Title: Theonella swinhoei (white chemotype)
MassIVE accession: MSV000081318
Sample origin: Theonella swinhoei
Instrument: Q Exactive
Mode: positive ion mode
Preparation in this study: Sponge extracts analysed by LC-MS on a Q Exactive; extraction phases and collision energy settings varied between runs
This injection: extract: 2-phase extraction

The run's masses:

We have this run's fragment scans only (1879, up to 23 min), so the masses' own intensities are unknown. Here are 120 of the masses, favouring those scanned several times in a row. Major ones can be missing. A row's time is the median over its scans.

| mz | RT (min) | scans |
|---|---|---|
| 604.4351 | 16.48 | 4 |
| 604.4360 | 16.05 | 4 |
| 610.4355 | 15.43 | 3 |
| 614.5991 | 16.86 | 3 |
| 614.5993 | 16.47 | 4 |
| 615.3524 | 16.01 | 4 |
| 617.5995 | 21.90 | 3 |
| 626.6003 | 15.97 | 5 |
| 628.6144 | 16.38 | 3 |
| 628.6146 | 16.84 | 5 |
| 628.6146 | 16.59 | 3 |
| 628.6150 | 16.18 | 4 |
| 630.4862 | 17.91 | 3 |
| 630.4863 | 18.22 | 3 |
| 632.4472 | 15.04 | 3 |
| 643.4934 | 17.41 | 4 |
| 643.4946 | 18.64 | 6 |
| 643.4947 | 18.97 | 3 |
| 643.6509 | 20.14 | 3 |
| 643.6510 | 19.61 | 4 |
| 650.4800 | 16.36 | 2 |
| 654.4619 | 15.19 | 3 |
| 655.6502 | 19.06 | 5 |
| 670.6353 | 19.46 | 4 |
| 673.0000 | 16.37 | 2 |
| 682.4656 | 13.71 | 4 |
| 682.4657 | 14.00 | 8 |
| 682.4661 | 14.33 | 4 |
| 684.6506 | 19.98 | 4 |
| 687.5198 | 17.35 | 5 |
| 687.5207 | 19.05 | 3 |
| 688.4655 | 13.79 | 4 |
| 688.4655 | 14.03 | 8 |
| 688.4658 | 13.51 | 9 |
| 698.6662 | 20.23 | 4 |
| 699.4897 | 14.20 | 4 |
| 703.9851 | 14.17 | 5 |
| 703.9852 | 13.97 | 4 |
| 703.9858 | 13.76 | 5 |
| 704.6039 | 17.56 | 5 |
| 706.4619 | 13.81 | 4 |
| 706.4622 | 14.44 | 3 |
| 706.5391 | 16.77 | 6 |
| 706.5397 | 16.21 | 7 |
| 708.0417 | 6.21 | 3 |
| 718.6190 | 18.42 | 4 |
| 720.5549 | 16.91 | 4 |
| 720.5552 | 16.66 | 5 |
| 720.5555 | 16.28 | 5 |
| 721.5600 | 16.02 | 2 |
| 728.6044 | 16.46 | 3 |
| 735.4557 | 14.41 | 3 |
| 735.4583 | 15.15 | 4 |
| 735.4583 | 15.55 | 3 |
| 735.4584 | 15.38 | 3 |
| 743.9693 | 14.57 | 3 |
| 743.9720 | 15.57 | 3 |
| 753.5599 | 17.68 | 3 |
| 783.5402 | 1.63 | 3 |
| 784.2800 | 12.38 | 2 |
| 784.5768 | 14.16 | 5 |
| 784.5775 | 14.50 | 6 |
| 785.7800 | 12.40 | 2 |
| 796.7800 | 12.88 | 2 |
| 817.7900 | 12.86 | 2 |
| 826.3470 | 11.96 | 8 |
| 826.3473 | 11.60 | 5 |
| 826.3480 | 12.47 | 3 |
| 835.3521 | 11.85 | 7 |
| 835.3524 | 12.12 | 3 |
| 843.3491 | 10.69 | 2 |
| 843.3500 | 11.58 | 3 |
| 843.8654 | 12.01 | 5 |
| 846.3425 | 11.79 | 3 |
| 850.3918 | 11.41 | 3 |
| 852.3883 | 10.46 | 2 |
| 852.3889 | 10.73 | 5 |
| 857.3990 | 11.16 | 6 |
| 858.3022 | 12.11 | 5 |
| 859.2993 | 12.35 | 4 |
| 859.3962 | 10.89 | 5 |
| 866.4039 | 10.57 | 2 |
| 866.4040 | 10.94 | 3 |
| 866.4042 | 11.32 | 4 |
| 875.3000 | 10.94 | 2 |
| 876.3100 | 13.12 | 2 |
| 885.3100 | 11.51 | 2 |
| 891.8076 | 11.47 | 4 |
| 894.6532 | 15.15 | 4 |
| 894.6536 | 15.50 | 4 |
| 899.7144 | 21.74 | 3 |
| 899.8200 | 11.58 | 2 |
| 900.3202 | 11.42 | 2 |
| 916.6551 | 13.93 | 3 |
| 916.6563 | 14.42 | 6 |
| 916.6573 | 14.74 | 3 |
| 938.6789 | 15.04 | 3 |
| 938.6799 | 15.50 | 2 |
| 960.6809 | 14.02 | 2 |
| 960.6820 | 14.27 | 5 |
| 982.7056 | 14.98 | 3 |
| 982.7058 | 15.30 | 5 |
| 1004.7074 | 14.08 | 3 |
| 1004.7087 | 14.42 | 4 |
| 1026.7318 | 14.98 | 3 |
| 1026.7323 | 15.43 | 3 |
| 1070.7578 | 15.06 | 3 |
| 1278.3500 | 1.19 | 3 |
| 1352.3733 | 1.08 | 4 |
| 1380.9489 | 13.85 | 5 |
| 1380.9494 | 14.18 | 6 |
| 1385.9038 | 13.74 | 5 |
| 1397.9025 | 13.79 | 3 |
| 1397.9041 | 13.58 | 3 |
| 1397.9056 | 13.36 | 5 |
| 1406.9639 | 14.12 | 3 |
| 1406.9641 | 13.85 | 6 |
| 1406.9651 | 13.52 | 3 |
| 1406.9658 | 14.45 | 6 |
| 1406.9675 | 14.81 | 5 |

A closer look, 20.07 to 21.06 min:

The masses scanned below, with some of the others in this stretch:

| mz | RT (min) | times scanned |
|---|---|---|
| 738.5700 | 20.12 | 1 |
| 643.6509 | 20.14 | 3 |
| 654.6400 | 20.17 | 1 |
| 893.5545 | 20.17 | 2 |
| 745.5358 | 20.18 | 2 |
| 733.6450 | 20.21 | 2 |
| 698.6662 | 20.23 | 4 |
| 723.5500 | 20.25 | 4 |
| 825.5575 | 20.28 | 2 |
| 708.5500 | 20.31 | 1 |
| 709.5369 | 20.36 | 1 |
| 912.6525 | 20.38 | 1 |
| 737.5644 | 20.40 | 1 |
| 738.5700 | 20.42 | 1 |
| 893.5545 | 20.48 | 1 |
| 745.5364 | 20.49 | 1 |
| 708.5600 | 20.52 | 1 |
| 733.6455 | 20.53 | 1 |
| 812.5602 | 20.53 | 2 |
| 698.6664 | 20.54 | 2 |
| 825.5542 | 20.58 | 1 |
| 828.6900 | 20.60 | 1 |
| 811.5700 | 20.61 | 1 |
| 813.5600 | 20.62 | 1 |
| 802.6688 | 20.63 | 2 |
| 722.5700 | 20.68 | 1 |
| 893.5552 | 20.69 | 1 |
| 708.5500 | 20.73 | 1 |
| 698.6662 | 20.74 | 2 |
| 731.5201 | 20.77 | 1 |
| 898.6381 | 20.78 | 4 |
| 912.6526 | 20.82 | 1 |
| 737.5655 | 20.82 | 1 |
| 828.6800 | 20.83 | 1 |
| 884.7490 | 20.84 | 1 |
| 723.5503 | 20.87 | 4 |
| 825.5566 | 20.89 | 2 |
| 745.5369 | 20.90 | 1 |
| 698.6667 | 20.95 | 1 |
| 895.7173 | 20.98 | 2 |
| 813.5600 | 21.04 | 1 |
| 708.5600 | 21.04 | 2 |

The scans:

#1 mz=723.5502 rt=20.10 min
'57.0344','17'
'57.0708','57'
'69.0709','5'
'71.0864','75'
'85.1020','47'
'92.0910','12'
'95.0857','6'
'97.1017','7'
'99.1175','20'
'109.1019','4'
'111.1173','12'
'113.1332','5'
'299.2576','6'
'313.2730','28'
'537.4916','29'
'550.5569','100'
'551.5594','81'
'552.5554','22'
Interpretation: Fragments with one fitting formula: 113.1332 C8H17+, 111.1173 C8H15+, 99.1175 C7H15+, 97.1017 C7H13+, 95.0857 C7H11+, 85.1020 C6H13+, 71.0864 C5H11+, 57.0708 C4H9+, 57.0344 C3H5O+. No formula scored well. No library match.

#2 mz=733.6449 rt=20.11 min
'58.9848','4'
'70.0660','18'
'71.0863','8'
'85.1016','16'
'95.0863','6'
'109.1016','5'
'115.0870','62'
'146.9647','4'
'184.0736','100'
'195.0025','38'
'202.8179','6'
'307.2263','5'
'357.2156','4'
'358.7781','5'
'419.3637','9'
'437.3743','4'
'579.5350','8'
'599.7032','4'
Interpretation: Fragments with one fitting formula: 115.0870 C5H11N2O+, 109.1016 C8H13+, 95.0863 C7H11+, 85.1016 C6H13+, 71.0863 C5H11+, 70.0660 C4H8N+. Possible markers: 70.0660 (proline immonium). No formula scored well. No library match.

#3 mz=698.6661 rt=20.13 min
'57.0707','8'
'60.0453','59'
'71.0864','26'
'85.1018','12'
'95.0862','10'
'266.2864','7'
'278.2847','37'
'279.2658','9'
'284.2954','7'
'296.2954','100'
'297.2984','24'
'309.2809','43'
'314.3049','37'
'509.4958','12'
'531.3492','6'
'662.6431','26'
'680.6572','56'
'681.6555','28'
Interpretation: C43H88NO5+; most likely C43H87NO5 as [M+H]+. No structure assigned. Likely class: Sphingolipids.
Fragment ions:
- 57.0707 C4H9+
- 60.0453 C2H6NO+
- 71.0864 C5H11+
- 85.1018 C6H13+
- 95.0862 C7H11+
- 266.2864 C18H36N+
- 278.2847 C19H36N+
- 284.2954 C18H38NO+
- 296.2954 C19H38NO+
- 309.2809 C20H37O2+
- 509.4958 C33H65O3+
- 680.6572 C43H86NO4+ loss of H2O

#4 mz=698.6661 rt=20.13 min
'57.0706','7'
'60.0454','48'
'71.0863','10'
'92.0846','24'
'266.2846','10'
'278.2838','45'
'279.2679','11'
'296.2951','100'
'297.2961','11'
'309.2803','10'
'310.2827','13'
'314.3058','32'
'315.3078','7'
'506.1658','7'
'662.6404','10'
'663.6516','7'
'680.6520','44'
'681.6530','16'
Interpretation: Probably Cer 43:0;O4, C43H87NO5, as [M+H]+. A better scan would help confirm this.
Fragment ions:
- 57.0706 C4H9+
- 60.0454 C2H6NO+
- 71.0863 C5H11+
- 266.2846 C18H36N+
- 296.2951 C19H38NO+
- 309.2803 C20H37O2+
- 314.3058 C19H40NO2+

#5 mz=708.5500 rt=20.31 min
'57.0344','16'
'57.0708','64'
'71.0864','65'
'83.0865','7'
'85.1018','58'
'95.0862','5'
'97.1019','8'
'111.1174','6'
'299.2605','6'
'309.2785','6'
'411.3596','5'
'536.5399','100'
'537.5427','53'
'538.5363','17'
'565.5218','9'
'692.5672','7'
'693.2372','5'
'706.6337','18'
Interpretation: Fragments with one fitting formula: 111.1174 C8H15+, 97.1019 C7H13+, 85.1018 C6H13+, 83.0865 C6H11+, 71.0864 C5H11+, 57.0708 C4H9+, 57.0344 C3H5O+. No formula scored well. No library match.

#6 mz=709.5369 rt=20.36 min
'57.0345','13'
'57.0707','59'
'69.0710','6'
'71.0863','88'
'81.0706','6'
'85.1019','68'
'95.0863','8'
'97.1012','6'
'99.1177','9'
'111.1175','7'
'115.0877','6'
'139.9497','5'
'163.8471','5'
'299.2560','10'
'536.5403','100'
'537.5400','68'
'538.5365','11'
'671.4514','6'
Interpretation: Tentative composition C38H78O9P+.
Fragment ions:
- 57.0345 C3H5O+
- 57.0707 C4H9+
- 69.0710 C5H9+
- 71.0863 C5H11+
- 81.0706 C6H9+
- 85.1019 C6H13+
- 95.0863 C7H11+
- 97.1012 C7H13+
- 99.1177 C7H15+
- 111.1175 C8H15+

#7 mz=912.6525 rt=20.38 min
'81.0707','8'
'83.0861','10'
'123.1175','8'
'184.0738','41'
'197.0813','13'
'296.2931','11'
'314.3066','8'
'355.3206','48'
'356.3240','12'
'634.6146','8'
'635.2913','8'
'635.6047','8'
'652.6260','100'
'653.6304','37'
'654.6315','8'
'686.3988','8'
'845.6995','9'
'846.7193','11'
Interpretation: Tentative composition C47H95NO13P+.
Fragment ions:
- 81.0707 C6H9+
- 83.0861 C6H11+
- 123.1175 C9H15+
- 184.0738 C5H15NO4P+
- 197.0813 C10H13O4+
- 314.3066 C19H40NO2+
- 355.3206 C22H43O3+
- 634.6146 C41H80NO3+
- 652.6260 C41H82NO4+

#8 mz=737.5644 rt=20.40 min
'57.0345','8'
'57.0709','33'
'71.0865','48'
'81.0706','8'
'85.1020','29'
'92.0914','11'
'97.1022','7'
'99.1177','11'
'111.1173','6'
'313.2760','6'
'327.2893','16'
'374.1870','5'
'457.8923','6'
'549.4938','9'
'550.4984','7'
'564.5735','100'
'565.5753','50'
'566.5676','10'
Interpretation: Fragments with one fitting formula: 111.1173 C8H15+, 99.1177 C7H15+, 97.1022 C7H13+, 85.1020 C6H13+, 81.0706 C6H9+, 71.0865 C5H11+. No formula scored well. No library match.

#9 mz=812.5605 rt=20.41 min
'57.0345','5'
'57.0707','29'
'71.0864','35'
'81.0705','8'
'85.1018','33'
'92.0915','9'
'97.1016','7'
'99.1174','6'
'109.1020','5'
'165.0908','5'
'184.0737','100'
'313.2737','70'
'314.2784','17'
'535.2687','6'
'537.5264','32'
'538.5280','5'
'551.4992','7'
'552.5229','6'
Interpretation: Fragments with one fitting formula: 109.1020 C8H13+, 99.1174 C7H15+, 97.1016 C7H13+, 85.1018 C6H13+, 81.0705 C6H9+, 71.0864 C5H11+, 57.0707 C4H9+. No formula scored well. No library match.

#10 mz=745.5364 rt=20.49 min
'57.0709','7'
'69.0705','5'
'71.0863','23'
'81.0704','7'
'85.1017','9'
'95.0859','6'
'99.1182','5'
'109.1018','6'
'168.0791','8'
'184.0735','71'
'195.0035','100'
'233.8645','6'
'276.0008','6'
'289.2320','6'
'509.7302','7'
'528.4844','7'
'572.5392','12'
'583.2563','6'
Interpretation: Fragments with one fitting formula: 109.1018 C8H13+, 95.0859 C7H11+, 85.1017 C6H13+, 81.0704 C6H9+, 71.0863 C5H11+, 69.0705 C5H9+. No formula scored well. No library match.

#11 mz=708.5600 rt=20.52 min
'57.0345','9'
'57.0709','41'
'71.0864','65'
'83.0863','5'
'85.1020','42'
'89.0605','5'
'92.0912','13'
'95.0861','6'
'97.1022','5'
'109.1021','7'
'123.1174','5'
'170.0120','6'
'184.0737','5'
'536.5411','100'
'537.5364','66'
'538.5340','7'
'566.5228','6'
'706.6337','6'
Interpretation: Tentative composition C42H78NO5S+.
Fragment ions:
- 57.0345 C3H5O+
- 57.0709 C4H9+
- 71.0864 C5H11+
- 83.0863 C6H11+
- 85.1020 C6H13+
- 95.0861 C7H11+
- 97.1022 C7H13+
- 109.1021 C8H13+
- 123.1174 C9H15+
- 170.0120 C3H8NO5S+
- 536.5411 C35H70NO2+

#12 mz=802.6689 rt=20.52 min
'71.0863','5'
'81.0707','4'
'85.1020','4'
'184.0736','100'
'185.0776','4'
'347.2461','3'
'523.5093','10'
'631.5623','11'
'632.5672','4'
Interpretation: ether phosphatidylcholine; PC O-38:1; C46H92NO7P; [M+H]+.
Fragment ions:
- 71.0863 C5H11+
- 81.0707 C6H9+
- 85.1020 C6H13+
- 184.0736 C5H15NO4P+
- 523.5093 C34H67O3+

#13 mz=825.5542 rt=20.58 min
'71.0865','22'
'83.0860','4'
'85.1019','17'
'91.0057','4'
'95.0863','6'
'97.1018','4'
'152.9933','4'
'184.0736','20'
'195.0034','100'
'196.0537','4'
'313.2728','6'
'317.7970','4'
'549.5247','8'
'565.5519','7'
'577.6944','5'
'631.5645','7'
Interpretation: Fragments with one fitting formula: 95.0863 C7H11+, 85.1019 C6H13+, 71.0865 C5H11+. No formula scored well. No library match.

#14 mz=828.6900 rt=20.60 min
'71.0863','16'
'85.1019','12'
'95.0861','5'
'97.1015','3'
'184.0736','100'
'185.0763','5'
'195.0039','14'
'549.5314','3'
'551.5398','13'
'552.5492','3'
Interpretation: Fragments with one fitting formula: 95.0861 C7H11+, 85.1019 C6H13+, 71.0863 C5H11+. No formula scored well. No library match.

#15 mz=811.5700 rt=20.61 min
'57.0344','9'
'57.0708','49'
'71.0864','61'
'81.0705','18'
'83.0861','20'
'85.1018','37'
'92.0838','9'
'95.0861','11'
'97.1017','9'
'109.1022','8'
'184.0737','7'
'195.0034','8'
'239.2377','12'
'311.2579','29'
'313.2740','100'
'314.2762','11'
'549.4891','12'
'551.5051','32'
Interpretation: Tentative composition C42H84O12P+.
Fragment ions:
- 57.0344 C3H5O+
- 57.0708 C4H9+
- 71.0864 C5H11+
- 81.0705 C6H9+
- 83.0861 C6H11+
- 85.1018 C6H13+
- 95.0861 C7H11+
- 97.1017 C7H13+
- 109.1022 C8H13+
- 239.2377 C16H31O+
- 313.2740 C19H37O3+
- 549.4891 C35H65O4+
- 551.5051 C35H67O4+

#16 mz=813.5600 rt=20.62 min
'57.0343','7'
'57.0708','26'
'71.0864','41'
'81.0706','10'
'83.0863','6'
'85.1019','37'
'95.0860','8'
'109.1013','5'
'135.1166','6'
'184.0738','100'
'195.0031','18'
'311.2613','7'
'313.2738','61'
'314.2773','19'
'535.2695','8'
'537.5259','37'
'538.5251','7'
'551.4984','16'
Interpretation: Fragments with one fitting formula: 109.1013 C8H13+, 95.0860 C7H11+, 85.1019 C6H13+, 83.0863 C6H11+, 81.0706 C6H9+, 71.0864 C5H11+, 57.0343 C3H5O+. No formula scored well. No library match.

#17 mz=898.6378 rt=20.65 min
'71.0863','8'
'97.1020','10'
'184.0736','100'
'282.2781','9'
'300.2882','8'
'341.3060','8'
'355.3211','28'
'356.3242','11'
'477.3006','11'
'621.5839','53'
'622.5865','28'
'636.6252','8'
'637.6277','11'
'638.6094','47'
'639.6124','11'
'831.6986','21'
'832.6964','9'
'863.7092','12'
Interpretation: Tentative composition C46H93NO13P+.
Fragment ions:
- 71.0863 C5H11+
- 97.1020 C7H13+
- 184.0736 C5H15NO4P+
- 341.3060 C21H41O3+
- 355.3211 C22H43O3+
- 621.5839 C40H77O4+
- 638.6094 C40H80NO4+

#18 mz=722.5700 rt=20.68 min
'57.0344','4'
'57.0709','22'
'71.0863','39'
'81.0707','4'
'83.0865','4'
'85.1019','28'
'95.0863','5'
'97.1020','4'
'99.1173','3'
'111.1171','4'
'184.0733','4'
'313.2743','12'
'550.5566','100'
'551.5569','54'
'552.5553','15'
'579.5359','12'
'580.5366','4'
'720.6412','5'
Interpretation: Candidate ion formulas, none certain: C39H81NO8P+, score 0.72. The first would be C39H80NO8P as [M+H]+. If C39H81NO8P+: fragments: 579.5359 C37H71O4+, 550.5566 C36H72NO2+, 313.2743 C19H37O3+, 111.1171 C8H15+, 97.1020 C7H13+, 95.0863 C7H11+, 85.1019 C6H13+, 83.0865 C6H11+, 81.0707 C6H9+, 71.0863 C5H11+, 57.0709 C4H9+. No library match.

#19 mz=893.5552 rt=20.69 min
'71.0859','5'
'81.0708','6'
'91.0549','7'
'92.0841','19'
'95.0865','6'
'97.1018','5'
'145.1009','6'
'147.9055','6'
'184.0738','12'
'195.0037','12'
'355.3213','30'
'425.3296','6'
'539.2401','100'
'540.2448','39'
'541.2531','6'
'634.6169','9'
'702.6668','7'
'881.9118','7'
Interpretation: Fragments with one fitting formula: 97.1018 C7H13+, 95.0865 C7H11+, 91.0549 C7H7+, 81.0708 C6H9+, 71.0859 C5H11+. No formula scored well. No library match.

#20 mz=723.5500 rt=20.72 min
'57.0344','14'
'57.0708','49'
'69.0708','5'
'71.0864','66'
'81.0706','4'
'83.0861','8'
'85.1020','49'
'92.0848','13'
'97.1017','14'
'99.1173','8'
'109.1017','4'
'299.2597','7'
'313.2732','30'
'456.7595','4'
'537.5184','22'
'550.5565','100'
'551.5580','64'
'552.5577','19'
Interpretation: Fragments with one fitting formula: 99.1173 C7H15+, 97.1017 C7H13+, 85.1020 C6H13+, 83.0861 C6H11+, 71.0864 C5H11+, 69.0708 C5H9+, 57.0708 C4H9+. Candidate ion formulas, none certain: C41H75N2O8+, score 0.13. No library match.

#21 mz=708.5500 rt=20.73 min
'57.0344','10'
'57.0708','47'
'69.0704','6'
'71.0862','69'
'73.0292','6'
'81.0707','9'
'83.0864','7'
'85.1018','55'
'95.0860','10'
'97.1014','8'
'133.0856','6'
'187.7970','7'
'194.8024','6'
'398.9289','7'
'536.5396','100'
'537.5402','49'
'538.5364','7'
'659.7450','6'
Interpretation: Fragments with one fitting formula: 97.1014 C7H13+, 95.0860 C7H11+, 85.1018 C6H13+, 83.0864 C6H11+, 81.0707 C6H9+, 73.0292 C3H5O2+, 71.0862 C5H11+, 69.0704 C5H9+, 57.0344 C3H5O+. No formula scored well. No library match.

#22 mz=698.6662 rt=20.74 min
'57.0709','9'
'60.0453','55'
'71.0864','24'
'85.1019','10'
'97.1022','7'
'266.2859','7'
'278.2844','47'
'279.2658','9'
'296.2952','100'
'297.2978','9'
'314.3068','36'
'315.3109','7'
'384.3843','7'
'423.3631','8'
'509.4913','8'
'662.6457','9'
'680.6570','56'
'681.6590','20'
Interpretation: C43H88NO5+; most likely C43H87NO5 as [M+H]+. No structure assigned. Likely class: Sphingolipids.
Fragment ions:
- 57.0709 C4H9+
- 60.0453 C2H6NO+
- 71.0864 C5H11+
- 85.1019 C6H13+
- 97.1022 C7H13+
- 266.2859 C18H36N+
- 278.2844 C19H36N+
- 296.2952 C19H38NO+
- 314.3068 C19H40NO2+
- 384.3843 C24H50NO2+
- 662.6457 C43H84NO3+ loss of 2 H2O
- 680.6570 C43H86NO4+ loss of H2O

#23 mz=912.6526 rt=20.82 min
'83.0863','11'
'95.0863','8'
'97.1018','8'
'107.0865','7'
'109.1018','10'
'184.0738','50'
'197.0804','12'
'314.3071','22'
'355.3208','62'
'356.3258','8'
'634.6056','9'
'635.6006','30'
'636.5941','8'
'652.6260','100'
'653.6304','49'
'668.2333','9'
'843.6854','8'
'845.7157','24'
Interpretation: Tentative composition C47H95NO13P+.
Fragment ions:
- 83.0863 C6H11+
- 95.0863 C7H11+
- 97.1018 C7H13+
- 107.0865 C8H11+
- 109.1018 C8H13+
- 184.0738 C5H15NO4P+
- 314.3071 C19H40NO2+
- 355.3208 C22H43O3+
- 635.6006 C41H79O4+
- 636.5941 C40H78NO4+
- 652.6260 C41H82NO4+

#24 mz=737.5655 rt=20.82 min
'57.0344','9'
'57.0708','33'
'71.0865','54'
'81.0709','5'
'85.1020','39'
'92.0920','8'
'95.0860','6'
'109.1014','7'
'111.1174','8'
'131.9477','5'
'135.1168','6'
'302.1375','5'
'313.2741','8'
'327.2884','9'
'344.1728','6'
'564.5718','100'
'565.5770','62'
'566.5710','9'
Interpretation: Fragments with one fitting formula: 135.1168 C10H15+, 111.1174 C8H15+, 109.1014 C8H13+, 95.0860 C7H11+, 85.1020 C6H13+, 71.0865 C5H11+, 57.0708 C4H9+, 57.0344 C3H5O+. No formula scored well. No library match.

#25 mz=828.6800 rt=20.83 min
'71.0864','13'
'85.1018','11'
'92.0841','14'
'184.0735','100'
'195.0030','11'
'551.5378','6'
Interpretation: [M+H]+ of PC O-40:2, C48H94NO7P (rule-based lipid annotation).
Fragment ions:
- 71.0864 C5H11+
- 85.1018 C6H13+
- 184.0735 C5H15NO4P+

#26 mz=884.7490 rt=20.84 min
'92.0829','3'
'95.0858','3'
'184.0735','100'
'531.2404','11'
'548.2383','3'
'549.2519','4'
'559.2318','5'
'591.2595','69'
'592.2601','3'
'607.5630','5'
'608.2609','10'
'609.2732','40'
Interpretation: Level 3: PC O-44:2 | C52H102NO7P | [M+H]+.
Fragment ions:
- 184.0735 C5H15NO4P+

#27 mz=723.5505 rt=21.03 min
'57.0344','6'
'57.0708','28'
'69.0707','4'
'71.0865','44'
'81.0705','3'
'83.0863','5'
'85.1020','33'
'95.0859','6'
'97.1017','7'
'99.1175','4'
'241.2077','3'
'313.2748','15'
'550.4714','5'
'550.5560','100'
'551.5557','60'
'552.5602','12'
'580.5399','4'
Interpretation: Fragments with one fitting formula: 97.1017 C7H13+, 95.0859 C7H11+, 85.1020 C6H13+, 83.0863 C6H11+, 71.0865 C5H11+, 57.0708 C4H9+. Candidate ion formulas, none certain: C41H75N2O8+, score 0.43. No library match.

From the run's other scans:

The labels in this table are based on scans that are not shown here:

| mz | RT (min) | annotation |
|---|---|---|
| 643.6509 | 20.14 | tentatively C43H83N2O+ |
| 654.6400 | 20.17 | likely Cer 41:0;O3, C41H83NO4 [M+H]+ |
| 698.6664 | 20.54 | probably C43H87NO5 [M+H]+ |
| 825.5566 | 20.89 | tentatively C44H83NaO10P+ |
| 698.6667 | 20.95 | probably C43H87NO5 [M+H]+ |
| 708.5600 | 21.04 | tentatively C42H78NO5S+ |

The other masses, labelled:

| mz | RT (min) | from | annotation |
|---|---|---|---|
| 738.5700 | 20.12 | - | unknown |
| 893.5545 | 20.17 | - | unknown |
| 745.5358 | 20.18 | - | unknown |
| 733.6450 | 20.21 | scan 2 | unknown |
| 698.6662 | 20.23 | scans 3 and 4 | likely Cer 43:0;O4, C43H87NO5 [M+H]+ |
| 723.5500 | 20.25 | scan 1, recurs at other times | unknown (perhaps background, or a peak's tail) |
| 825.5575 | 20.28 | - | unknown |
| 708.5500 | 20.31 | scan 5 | unknown |
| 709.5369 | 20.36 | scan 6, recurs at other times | tentatively C38H78O9P+ (perhaps background, or a peak's tail) |
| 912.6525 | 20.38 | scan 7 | tentatively C47H95NO13P+ |
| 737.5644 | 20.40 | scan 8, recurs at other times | unknown (perhaps background, or a peak's tail) |
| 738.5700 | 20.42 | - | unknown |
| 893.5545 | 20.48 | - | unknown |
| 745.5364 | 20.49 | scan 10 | unknown |
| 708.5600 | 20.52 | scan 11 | tentatively C42H78NO5S+ |
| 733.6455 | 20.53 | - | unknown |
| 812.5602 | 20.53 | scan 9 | unknown |
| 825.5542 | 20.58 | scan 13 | unknown |
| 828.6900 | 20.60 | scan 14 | unknown |
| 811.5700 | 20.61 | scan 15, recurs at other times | tentatively C42H84O12P+ (perhaps background, or a peak's tail) |
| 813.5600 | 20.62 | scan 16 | unknown |
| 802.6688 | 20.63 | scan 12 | PC O-38:1, C46H92NO7P [M+H]+ |
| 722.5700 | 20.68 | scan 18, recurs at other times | unknown (perhaps background, or a peak's tail) |
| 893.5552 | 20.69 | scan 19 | unknown |
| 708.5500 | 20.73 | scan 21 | unknown |
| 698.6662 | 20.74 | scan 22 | probably C43H87NO5 [M+H]+ |
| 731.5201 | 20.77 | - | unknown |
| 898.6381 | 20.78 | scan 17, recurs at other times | tentatively C46H93NO13P+ (perhaps background, or a peak's tail) |
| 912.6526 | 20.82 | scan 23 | tentatively C47H95NO13P+ |
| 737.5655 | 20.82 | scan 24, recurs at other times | unknown (perhaps background, or a peak's tail) |
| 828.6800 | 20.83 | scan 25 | PC O-40:2, C48H94NO7P [M+H]+ |
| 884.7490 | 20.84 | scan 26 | PC O-44:2, C52H102NO7P [M+H]+ |
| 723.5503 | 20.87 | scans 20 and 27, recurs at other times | unknown (perhaps background, or a peak's tail) |
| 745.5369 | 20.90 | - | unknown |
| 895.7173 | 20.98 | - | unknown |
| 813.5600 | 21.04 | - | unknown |